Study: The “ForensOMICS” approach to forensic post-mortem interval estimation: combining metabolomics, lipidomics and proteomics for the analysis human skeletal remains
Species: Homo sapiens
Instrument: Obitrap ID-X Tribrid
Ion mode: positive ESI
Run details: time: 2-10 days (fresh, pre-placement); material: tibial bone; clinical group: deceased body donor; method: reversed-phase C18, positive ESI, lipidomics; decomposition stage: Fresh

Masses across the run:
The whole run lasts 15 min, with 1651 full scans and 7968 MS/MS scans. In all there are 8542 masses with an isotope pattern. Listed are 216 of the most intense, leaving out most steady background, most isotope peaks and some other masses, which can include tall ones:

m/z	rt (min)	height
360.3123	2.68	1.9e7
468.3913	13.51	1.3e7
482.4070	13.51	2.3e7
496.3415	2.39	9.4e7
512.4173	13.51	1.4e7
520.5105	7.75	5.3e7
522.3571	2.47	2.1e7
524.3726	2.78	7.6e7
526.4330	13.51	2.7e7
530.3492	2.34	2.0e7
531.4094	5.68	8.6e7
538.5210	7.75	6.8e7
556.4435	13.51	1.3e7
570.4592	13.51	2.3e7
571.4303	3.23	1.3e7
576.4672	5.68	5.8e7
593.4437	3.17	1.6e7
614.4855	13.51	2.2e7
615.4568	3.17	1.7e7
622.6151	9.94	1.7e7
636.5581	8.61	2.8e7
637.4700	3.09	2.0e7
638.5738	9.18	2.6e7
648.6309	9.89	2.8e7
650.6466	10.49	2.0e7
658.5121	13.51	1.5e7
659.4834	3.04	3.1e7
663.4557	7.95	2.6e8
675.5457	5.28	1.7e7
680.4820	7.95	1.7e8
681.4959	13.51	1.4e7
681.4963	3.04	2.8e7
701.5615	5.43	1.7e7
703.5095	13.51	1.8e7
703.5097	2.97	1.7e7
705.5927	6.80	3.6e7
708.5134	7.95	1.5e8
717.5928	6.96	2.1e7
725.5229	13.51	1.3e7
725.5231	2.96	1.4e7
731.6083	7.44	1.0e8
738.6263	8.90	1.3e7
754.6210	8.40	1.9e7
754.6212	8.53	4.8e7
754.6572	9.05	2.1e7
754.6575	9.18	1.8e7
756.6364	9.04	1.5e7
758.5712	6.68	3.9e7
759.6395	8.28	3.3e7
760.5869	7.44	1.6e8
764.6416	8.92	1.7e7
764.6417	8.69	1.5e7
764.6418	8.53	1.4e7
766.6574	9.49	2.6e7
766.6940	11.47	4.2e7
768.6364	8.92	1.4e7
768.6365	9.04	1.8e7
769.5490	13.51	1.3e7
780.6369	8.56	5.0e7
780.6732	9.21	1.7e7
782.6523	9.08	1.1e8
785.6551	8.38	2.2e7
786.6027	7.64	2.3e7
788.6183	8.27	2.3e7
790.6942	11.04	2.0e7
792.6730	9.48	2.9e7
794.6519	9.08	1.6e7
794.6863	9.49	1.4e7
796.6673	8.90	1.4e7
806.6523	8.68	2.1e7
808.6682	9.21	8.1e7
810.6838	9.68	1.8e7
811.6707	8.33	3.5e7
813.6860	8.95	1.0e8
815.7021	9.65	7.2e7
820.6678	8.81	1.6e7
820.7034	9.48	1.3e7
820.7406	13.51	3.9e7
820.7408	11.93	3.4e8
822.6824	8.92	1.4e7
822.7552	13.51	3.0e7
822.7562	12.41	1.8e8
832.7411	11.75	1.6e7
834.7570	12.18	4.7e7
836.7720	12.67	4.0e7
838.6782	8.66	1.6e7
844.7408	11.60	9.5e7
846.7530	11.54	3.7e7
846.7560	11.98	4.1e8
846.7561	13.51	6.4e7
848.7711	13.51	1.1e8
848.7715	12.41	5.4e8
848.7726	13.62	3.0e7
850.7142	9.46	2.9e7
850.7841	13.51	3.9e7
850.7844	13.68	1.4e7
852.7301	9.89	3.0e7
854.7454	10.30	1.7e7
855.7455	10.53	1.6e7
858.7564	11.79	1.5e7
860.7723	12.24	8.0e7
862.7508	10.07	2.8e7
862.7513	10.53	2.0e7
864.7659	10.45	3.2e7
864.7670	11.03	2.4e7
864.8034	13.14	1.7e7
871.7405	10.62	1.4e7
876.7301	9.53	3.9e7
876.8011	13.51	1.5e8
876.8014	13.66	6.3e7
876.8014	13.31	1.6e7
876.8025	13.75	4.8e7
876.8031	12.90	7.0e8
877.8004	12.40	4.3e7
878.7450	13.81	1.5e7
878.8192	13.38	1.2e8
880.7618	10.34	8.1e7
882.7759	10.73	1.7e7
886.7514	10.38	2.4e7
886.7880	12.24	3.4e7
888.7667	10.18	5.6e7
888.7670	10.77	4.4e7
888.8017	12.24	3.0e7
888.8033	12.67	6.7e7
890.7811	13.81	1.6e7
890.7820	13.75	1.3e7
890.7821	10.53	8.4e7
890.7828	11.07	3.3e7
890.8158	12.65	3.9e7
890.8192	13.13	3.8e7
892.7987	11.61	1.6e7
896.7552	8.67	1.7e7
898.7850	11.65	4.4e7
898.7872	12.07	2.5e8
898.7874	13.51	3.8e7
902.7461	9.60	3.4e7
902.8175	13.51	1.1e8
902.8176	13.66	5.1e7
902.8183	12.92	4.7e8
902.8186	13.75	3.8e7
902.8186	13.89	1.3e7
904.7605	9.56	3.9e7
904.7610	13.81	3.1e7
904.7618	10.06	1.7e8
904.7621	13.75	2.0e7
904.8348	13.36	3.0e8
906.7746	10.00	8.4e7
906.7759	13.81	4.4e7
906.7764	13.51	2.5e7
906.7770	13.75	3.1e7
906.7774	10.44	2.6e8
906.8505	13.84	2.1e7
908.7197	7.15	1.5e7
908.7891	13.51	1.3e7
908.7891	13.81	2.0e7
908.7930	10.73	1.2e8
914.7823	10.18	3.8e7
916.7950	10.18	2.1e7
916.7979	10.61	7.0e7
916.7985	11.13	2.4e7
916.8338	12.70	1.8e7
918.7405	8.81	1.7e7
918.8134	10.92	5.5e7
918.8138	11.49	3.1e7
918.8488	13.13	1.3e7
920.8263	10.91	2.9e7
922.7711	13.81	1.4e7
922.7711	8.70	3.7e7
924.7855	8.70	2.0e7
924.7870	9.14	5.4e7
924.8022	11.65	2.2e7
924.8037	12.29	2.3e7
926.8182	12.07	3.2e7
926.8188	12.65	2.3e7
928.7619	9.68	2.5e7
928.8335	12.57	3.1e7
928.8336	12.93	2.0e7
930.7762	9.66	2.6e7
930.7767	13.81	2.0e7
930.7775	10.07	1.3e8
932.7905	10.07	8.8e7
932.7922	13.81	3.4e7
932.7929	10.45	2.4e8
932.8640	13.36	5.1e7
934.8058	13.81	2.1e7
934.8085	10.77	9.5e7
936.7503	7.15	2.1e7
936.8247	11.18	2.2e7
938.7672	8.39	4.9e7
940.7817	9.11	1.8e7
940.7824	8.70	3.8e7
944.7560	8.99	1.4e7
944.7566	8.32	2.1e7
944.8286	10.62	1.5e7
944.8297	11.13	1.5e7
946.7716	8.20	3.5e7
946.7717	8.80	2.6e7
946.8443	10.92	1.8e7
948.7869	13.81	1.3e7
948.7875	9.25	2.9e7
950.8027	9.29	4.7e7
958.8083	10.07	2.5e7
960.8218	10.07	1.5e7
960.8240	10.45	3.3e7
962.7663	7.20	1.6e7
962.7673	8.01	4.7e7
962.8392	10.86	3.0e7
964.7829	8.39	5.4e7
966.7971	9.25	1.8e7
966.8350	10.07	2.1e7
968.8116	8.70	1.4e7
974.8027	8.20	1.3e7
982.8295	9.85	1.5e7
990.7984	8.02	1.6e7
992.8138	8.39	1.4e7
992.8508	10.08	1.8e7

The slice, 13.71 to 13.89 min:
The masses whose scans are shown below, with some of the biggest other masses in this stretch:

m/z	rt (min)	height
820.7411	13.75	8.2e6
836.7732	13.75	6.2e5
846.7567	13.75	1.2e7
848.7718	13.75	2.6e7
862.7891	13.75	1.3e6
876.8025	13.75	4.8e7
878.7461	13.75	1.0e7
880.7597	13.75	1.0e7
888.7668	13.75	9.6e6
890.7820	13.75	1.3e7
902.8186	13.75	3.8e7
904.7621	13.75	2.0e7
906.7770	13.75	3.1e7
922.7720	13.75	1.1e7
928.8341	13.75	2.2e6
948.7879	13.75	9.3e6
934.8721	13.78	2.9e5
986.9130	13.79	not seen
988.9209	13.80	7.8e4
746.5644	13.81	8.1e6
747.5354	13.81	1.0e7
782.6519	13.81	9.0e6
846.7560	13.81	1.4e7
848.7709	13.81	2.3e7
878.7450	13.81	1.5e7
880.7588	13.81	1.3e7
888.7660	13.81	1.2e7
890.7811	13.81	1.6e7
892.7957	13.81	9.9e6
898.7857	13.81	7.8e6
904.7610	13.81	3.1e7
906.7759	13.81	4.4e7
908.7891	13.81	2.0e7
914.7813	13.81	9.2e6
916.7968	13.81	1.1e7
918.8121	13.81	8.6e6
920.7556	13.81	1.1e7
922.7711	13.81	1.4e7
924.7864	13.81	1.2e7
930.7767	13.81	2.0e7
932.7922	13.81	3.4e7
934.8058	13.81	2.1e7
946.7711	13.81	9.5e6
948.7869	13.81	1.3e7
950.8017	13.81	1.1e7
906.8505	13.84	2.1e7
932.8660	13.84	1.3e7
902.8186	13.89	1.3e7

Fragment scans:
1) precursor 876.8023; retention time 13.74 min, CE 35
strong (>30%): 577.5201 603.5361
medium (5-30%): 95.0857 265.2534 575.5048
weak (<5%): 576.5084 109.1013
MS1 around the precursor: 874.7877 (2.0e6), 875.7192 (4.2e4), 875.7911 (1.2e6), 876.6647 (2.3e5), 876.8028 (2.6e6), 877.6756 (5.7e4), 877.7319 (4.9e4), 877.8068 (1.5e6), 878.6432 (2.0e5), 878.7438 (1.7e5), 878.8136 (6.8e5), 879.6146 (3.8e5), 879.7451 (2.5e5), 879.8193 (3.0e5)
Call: Lipid: TG 52:2 (C55H102O6, [M+NH4]+).
Annotated peaks: 95.0857: C7H11+ | 109.1013: C8H13+ | 265.2534: C18H33O+ | 575.5048: C37H67O4+ | 577.5201: C37H69O4+ | 603.5361: C39H71O4+

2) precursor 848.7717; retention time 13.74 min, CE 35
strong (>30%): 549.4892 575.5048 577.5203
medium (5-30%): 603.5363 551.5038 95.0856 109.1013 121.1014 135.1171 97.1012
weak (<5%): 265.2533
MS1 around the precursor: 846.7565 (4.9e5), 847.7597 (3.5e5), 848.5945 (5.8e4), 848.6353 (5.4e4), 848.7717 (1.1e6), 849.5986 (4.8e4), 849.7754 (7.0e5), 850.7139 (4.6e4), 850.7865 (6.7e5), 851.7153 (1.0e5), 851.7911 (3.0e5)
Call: Lipid: TG 50:2 (C53H98O6, [M+NH4]+).
Annotated peaks: 95.0856: C7H11+ | 97.1012: C7H13+ | 109.1013: C8H13+ | 265.2533: C18H33O+ | 549.4892: C35H65O4+ | 551.5038: C35H67O4+ | 575.5048: C37H67O4+ | 577.5203: C37H69O4+ | 603.5363: C39H71O4+

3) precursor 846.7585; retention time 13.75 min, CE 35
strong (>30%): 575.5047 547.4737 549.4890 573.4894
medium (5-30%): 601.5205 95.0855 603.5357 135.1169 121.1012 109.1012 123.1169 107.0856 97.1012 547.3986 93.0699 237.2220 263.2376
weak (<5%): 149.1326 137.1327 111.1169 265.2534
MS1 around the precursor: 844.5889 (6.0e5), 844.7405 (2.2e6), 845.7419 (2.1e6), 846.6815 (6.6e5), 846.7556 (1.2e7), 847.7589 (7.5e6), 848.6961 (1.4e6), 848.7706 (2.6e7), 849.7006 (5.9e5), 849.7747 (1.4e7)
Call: Lipid: TG 50:3 (C53H96O6, [M+NH4]+).
Annotated peaks: 93.0699: C7H9+ | 95.0855: C7H11+ | 97.1012: C7H13+ | 107.0856: C8H11+ | 109.1012: C8H13+ | 111.1169: C8H15+ | 123.1169: C9H15+ | 137.1327: C10H17+ | 149.1326: C11H17+ | 237.2220: C16H29O+ | 263.2376: C18H31O+ | 265.2534: C18H33O+ | 547.4737: C35H63O4+ | 549.4890: C35H65O4+ | 573.4894: C37H65O4+ | 575.5047: C37H67O4+ | 601.5205: C39H69O4+ | 603.5357: C39H71O4+

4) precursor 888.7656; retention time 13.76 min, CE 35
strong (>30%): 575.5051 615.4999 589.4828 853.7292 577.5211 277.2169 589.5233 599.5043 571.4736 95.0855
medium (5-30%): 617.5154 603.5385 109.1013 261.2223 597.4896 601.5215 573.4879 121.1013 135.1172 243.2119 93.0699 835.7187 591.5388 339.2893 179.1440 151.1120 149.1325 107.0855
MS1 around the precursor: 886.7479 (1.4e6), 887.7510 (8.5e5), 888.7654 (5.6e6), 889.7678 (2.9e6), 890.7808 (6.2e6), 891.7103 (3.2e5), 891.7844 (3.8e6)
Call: C55H102NO7+; most likely C55H98O7 as [M+NH4]+. No structure assigned.
Annotated peaks: 93.0699: C7H9+ | 95.0855: C7H11+ | 107.0855: C8H11+ | 109.1013: C8H13+ | 149.1325: C11H17+ | 151.1120: C10H15O+ | 179.1440: C12H19O+ | 243.2119: C18H27+ | 261.2223: C18H29O+ | 277.2169: C18H29O2+ | 339.2893: C21H39O3+ | 571.4736: C37H63O4+ | 573.4879: C37H65O4+ | 575.5051: C37H67O4+ | 577.5211: C37H69O4+ | 589.4828: C37H65O5+ | 599.5043: C39H67O4+ | 601.5215: C39H69O4+ | 615.4999: C39H67O5+ | 617.5154: C39H69O5+ | 835.7187: C55H95O5+ loss of 2 H2O + NH3 | 853.7292: C55H97O6+ loss of H2O + NH3

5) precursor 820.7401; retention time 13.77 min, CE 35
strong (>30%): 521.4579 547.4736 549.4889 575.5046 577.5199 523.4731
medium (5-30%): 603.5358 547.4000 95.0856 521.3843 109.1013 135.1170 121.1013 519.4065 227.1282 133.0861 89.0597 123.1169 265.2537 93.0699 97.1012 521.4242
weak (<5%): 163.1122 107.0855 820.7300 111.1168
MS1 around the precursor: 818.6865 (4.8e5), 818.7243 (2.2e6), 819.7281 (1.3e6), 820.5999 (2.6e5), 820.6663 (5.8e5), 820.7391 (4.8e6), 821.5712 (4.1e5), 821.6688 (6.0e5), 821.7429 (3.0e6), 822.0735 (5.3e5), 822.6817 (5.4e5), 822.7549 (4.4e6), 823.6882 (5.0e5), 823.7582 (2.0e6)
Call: [M+NH4]+ of TG 48:2, C51H94O6 (rule-based lipid annotation).
Annotated peaks: 93.0699: C7H9+ | 95.0856: C7H11+ | 97.1012: C7H13+ | 107.0855: C8H11+ | 109.1013: C8H13+ | 111.1168: C8H15+ | 123.1169: C9H15+ | 163.1122: C11H15O+ | 227.1282: C12H19O4+ | 265.2537: C18H33O+ | 521.4579: C33H61O4+ | 523.4731: C33H63O4+ | 547.4736: C35H63O4+ | 549.4889: C35H65O4+ | 575.5046: C37H67O4+ | 577.5199: C37H69O4+ | 603.5358: C39H71O4+ | 820.7300: C51H98NO6+ (precursor)

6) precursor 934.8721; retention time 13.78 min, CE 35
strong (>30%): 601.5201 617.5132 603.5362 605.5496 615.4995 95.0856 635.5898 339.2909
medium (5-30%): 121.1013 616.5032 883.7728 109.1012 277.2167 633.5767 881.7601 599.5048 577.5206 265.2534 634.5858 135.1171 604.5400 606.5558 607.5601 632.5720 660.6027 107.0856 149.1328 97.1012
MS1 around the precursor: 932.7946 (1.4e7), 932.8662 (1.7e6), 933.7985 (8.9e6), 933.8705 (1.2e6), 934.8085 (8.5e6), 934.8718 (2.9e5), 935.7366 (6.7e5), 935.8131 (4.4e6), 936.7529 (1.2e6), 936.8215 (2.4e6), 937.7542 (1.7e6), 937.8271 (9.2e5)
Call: Composition C59H114NO6+; not identified further. What was isolated is the M+2 isotope of that ion. The spectrum may be mixed.

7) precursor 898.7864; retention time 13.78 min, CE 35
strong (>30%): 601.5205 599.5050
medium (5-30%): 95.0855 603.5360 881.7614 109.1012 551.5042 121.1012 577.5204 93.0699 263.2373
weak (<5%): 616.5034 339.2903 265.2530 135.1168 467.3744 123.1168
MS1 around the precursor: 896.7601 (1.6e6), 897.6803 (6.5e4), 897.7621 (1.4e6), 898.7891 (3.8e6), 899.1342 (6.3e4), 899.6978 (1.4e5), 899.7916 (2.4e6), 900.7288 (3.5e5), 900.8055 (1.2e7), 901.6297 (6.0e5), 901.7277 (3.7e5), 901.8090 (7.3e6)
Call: C57H104NO6+; most likely C57H100O6 as [M+NH4]+. No structure assigned.
Annotated peaks: 93.0699: C7H9+ | 95.0855: C7H11+ | 109.1012: C8H13+ | 123.1168: C9H15+ | 263.2373: C18H31O+ | 265.2530: C18H33O+ | 339.2903: C21H39O3+ | 467.3744: C28H51O5+ | 551.5042: C35H67O4+ | 577.5204: C37H69O4+ | 599.5050: C39H67O4+ | 601.5205: C39H69O4+ | 603.5360: C39H71O4+ | 881.7614: C57H101O6+ loss of NH3

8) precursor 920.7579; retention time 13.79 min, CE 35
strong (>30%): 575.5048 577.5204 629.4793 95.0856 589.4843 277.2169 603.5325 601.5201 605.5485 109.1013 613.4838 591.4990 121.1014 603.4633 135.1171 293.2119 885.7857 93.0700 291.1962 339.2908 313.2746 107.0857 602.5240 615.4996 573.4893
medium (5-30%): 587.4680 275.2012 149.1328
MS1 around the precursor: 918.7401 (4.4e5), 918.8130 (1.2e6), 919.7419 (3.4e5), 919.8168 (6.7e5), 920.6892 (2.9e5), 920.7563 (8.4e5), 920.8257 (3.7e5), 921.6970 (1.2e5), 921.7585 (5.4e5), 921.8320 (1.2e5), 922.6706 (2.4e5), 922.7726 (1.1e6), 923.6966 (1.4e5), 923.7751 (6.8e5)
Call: Ion formula probably C55H102NO9+.
Annotated peaks: 93.0700: C7H9+ | 95.0856: C7H11+ | 107.0857: C8H11+ | 109.1013: C8H13+ | 149.1328: C11H17+ | 275.2012: C18H27O2+ | 277.2169: C18H29O2+ | 291.1962: C18H27O3+ | 293.2119: C18H29O3+ | 313.2746: C19H37O3+ | 339.2908: C21H39O3+ | 573.4893: C37H65O4+ | 575.5048: C37H67O4+ | 577.5204: C37H69O4+ | 587.4680: C37H63O5+ | 589.4843: C37H65O5+ | 591.4990: C37H67O5+ | 601.5201: C39H69O4+ | 603.4633: C37H63O6+ | 605.5485: C39H73O4+ | 615.4996: C39H67O5+

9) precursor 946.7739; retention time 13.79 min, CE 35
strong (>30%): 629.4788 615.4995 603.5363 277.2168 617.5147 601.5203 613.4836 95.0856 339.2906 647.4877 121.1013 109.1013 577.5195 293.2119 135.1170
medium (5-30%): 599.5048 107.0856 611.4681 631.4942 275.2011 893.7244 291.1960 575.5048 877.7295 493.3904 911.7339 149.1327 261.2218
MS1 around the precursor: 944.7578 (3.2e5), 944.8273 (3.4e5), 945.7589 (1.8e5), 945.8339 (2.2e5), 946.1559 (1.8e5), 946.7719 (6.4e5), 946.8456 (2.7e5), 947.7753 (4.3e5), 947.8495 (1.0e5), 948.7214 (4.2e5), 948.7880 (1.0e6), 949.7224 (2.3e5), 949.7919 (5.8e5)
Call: Ion formula probably C57H104NO9+.
Annotated peaks: 95.0856: C7H11+ | 107.0856: C8H11+ | 109.1013: C8H13+ | 149.1327: C11H17+ | 261.2218: C18H29O+ | 275.2011: C18H27O2+ | 277.2168: C18H29O2+ | 291.1960: C18H27O3+ | 293.2119: C18H29O3+ | 339.2906: C21H39O3+ | 493.3904: C30H53O5+ | 575.5048: C37H67O4+ | 577.5195: C37H69O4+ | 599.5048: C39H67O4+ | 601.5203: C39H69O4+ | 603.5363: C39H71O4+ | 613.4836: C39H65O5+ | 615.4995: C39H67O5+ | 617.5147: C39H69O5+ | 629.4788: C39H65O6+ | 631.4942: C39H67O6+ | 647.4877: C39H67O7+ | 893.7244: C57H97O7+ loss of 2 H2O + NH3 | 911.7339: C57H99O8+ loss of H2O + NH3

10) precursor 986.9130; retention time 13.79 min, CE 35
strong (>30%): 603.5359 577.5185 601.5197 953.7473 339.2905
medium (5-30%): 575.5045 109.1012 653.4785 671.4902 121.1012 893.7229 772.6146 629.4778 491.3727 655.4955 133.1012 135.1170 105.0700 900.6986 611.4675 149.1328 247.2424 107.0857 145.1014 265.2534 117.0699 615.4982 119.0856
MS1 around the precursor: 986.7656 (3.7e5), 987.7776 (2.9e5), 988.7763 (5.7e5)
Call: C63H120NO6+; most likely C63H116O6 as [M+NH4]+. No structure assigned.
Annotated peaks: 105.0700: C8H9+ | 107.0857: C8H11+ | 109.1012: C8H13+ | 117.0699: C9H9+ | 119.0856: C9H11+ | 133.1012: C10H13+ | 145.1014: C11H13+ | 149.1328: C11H17+ | 247.2424: C18H31+ | 265.2534: C18H33O+ | 339.2905: C21H39O3+ | 491.3727: C30H51O5+ | 575.5045: C37H67O4+ | 577.5185: C37H69O4+ | 601.5197: C39H69O4+ | 603.5359: C39H71O4+

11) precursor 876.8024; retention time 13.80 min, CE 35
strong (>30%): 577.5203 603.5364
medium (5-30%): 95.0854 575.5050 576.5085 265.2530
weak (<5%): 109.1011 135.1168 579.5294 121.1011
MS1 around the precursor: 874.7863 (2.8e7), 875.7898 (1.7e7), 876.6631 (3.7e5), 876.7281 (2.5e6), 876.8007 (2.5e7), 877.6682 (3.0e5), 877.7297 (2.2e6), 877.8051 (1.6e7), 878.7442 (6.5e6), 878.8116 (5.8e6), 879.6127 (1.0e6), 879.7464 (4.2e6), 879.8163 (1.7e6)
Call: Lipid: TG 52:2 (C55H102O6, [M+NH4]+). Sum composition; the individual chains are not resolved.
Annotated peaks: 95.0854: C7H11+ | 109.1011: C8H13+ | 265.2530: C18H33O+ | 575.5050: C37H67O4+ | 577.5203: C37H69O4+ | 603.5364: C39H71O4+

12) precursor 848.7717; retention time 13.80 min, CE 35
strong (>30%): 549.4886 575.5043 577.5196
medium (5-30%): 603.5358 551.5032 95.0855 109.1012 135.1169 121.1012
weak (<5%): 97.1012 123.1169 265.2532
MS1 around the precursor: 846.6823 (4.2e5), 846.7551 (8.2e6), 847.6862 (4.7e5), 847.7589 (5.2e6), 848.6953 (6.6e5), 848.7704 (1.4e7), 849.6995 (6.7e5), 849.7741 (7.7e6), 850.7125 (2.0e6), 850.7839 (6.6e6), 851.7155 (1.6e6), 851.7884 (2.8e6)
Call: Lipid: TG 50:2 (C53H98O6, [M+NH4]+). Only the total of carbons and double bonds is known.
Annotated peaks: 95.0855: C7H11+ | 97.1012: C7H13+ | 109.1012: C8H13+ | 123.1169: C9H15+ | 265.2532: C18H33O+ | 549.4886: C35H65O4+ | 551.5032: C35H67O4+ | 575.5043: C37H67O4+ | 577.5196: C37H69O4+ | 603.5358: C39H71O4+

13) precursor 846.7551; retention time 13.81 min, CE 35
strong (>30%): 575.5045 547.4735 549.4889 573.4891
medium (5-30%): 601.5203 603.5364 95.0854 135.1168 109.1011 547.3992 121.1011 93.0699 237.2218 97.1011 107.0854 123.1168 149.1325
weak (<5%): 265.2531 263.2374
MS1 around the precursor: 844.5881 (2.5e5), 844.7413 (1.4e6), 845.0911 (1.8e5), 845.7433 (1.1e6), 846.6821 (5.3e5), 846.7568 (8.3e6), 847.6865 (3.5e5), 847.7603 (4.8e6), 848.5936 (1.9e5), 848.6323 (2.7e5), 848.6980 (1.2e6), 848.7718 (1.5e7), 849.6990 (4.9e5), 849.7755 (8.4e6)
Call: Level 3: TG 50:3 | C53H96O6 | [M+NH4]+.
Annotated peaks: 93.0699: C7H9+ | 95.0854: C7H11+ | 97.1011: C7H13+ | 107.0854: C8H11+ | 109.1011: C8H13+ | 123.1168: C9H15+ | 149.1325: C11H17+ | 237.2218: C16H29O+ | 263.2374: C18H31O+ | 265.2531: C18H33O+ | 547.4735: C35H63O4+ | 549.4889: C35H65O4+ | 573.4891: C37H65O4+ | 575.5045: C37H67O4+ | 601.5203: C39H69O4+ | 603.5364: C39H71O4+

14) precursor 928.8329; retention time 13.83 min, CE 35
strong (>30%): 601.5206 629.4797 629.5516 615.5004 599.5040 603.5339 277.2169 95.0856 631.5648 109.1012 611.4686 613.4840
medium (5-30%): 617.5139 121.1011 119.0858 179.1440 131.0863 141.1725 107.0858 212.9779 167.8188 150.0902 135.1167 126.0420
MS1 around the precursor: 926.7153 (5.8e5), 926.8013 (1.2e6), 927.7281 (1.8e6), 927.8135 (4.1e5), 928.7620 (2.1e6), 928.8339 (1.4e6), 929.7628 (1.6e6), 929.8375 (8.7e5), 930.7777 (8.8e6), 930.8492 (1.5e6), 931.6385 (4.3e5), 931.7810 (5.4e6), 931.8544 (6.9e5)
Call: C59H110NO6+; most likely C59H106O6 as [M+NH4]+. No structure assigned.
Annotated peaks: 95.0856: C7H11+ | 107.0858: C8H11+ | 109.1012: C8H13+ | 119.0858: C9H11+ | 131.0863: C10H11+ | 179.1440: C12H19O+ | 277.2169: C18H29O2+ | 599.5040: C39H67O4+ | 601.5206: C39H69O4+ | 603.5339: C39H71O4+ | 615.5004: C39H67O5+ | 617.5139: C39H69O5+ | 629.5516: C41H73O4+ | 631.5648: C41H75O4+

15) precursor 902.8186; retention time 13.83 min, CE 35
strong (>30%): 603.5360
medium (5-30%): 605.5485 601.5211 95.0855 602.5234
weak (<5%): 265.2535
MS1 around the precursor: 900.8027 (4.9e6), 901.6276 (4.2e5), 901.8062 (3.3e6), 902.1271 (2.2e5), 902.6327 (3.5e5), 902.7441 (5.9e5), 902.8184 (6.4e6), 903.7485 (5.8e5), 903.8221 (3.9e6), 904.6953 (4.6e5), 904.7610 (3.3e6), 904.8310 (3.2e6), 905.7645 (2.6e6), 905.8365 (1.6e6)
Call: Level 3: TG 54:3 | C57H104O6 | [M+NH4]+.
Annotated peaks: 95.0855: C7H11+ | 265.2535: C18H33O+ | 601.5211: C39H69O4+ | 603.5360: C39H71O4+ | 605.5485: C39H73O4+

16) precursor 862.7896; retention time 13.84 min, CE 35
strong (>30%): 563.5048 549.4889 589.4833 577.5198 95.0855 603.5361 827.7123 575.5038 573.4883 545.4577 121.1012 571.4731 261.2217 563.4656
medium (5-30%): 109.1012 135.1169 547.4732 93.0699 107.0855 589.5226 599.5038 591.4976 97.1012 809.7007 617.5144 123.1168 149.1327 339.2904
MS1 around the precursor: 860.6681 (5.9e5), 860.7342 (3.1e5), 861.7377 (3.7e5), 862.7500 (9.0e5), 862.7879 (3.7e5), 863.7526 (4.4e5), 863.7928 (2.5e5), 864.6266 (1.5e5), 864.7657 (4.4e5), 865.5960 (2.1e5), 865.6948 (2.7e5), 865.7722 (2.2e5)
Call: C54H104NO6+; most likely C54H100O6 as [M+NH4]+. No structure assigned.
Annotated peaks: 93.0699: C7H9+ | 95.0855: C7H11+ | 97.1012: C7H13+ | 107.0855: C8H11+ | 109.1012: C8H13+ | 123.1168: C9H15+ | 149.1327: C11H17+ | 261.2217: C18H29O+ | 339.2904: C21H39O3+ | 547.4732: C35H63O4+ | 549.4889: C35H65O4+ | 563.4656: C35H63O5+ | 563.5048: C36H67O4+ | 575.5038: C37H67O4+ | 577.5198: C37H69O4+ | 591.4976: C37H67O5+ | 603.5361: C39H71O4+

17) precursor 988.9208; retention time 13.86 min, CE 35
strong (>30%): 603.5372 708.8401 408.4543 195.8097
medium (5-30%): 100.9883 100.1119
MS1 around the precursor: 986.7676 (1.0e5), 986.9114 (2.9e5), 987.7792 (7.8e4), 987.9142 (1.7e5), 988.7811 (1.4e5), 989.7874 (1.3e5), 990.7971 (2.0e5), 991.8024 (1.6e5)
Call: Composition C63H120NO6+; not identified further. What was isolated is the M+2 isotope of that ion.

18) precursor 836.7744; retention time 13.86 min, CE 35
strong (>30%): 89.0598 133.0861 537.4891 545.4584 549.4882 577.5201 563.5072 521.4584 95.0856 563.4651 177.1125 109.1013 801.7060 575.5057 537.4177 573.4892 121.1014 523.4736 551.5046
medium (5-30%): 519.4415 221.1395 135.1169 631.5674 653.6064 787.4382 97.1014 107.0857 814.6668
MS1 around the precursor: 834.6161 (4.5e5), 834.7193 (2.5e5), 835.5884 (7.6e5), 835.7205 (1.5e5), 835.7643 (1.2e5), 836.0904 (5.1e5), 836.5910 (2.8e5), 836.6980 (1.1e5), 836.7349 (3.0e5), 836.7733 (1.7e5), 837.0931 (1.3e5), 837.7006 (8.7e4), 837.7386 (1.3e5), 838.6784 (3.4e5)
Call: C52H102NO6+; most likely C52H98O6 as [M+NH4]+. No structure assigned. The spectrum may be mixed.
Annotated peaks: 95.0856: C7H11+ | 97.1014: C7H13+ | 107.0857: C8H11+ | 109.1013: C8H13+ | 521.4584: C33H61O4+ | 523.4736: C33H63O4+ | 537.4891: C34H65O4+ | 549.4882: C35H65O4+ | 551.5046: C35H67O4+ | 577.5201: C37H69O4+ | 653.6064: C41H81O5+

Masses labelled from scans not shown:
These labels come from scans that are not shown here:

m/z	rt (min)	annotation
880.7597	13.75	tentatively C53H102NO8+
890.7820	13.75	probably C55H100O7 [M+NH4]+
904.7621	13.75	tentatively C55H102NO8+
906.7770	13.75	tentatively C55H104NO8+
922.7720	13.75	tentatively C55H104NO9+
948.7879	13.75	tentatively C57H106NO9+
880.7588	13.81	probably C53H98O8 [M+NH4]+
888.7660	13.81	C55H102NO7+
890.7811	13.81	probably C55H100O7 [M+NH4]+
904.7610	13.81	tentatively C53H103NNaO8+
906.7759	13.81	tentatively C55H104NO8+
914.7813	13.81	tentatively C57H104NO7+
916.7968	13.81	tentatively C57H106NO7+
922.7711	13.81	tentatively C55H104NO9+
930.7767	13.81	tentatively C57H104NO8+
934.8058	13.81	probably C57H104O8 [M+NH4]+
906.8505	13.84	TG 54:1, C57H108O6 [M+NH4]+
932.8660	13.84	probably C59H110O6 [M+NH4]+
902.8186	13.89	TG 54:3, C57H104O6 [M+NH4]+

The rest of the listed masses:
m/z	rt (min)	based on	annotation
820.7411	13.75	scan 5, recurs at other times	TG 48:2, C51H94O6 [M+NH4]+ (perhaps background, or a peak's tail)
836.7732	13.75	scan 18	probably C52H98O6 [M+NH4]+ (the spectrum may be mixed)
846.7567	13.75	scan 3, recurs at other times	TG 50:3, C53H96O6 [M+NH4]+ (perhaps background, or a peak's tail)
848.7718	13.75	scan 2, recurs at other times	TG 50:2, C53H98O6 [M+NH4]+ (perhaps background, or a peak's tail)
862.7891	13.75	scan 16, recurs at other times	probably C54H100O6 [M+NH4]+ (perhaps background, or a peak's tail)
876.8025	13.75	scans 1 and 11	TG 52:2, C55H102O6 [M+NH4]+
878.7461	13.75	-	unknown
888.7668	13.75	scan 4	probably C55H98O7 [M+NH4]+
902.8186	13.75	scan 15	TG 54:3, C57H104O6 [M+NH4]+
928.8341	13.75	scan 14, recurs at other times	probably C59H106O6 [M+NH4]+ (perhaps background, or a peak's tail)
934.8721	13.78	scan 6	perhaps an isotope peak of C59H114NO6+
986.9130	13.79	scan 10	probably C63H116O6 [M+NH4]+ (not in the survey scan, so doubtful)
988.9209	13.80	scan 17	perhaps an isotope peak of C63H120NO6+
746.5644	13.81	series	likely an ethoxylated polymer, in a series with steps of C2H4O
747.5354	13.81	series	likely an ethoxylated polymer, in a series with steps of C2H4O
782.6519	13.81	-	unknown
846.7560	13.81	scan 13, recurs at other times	TG 50:3, C53H96O6 [M+NH4]+ (perhaps background, or a peak's tail)
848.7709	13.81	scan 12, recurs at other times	TG 50:2, C53H98O6 [M+NH4]+ (perhaps background, or a peak's tail)
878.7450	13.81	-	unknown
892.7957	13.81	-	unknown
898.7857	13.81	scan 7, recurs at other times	probably C57H100O6 [M+NH4]+ (perhaps background, or a peak's tail)
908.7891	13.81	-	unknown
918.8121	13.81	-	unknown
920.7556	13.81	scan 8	tentatively C55H102NO9+
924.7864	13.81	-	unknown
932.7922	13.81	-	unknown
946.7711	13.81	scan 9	tentatively C57H104NO9+
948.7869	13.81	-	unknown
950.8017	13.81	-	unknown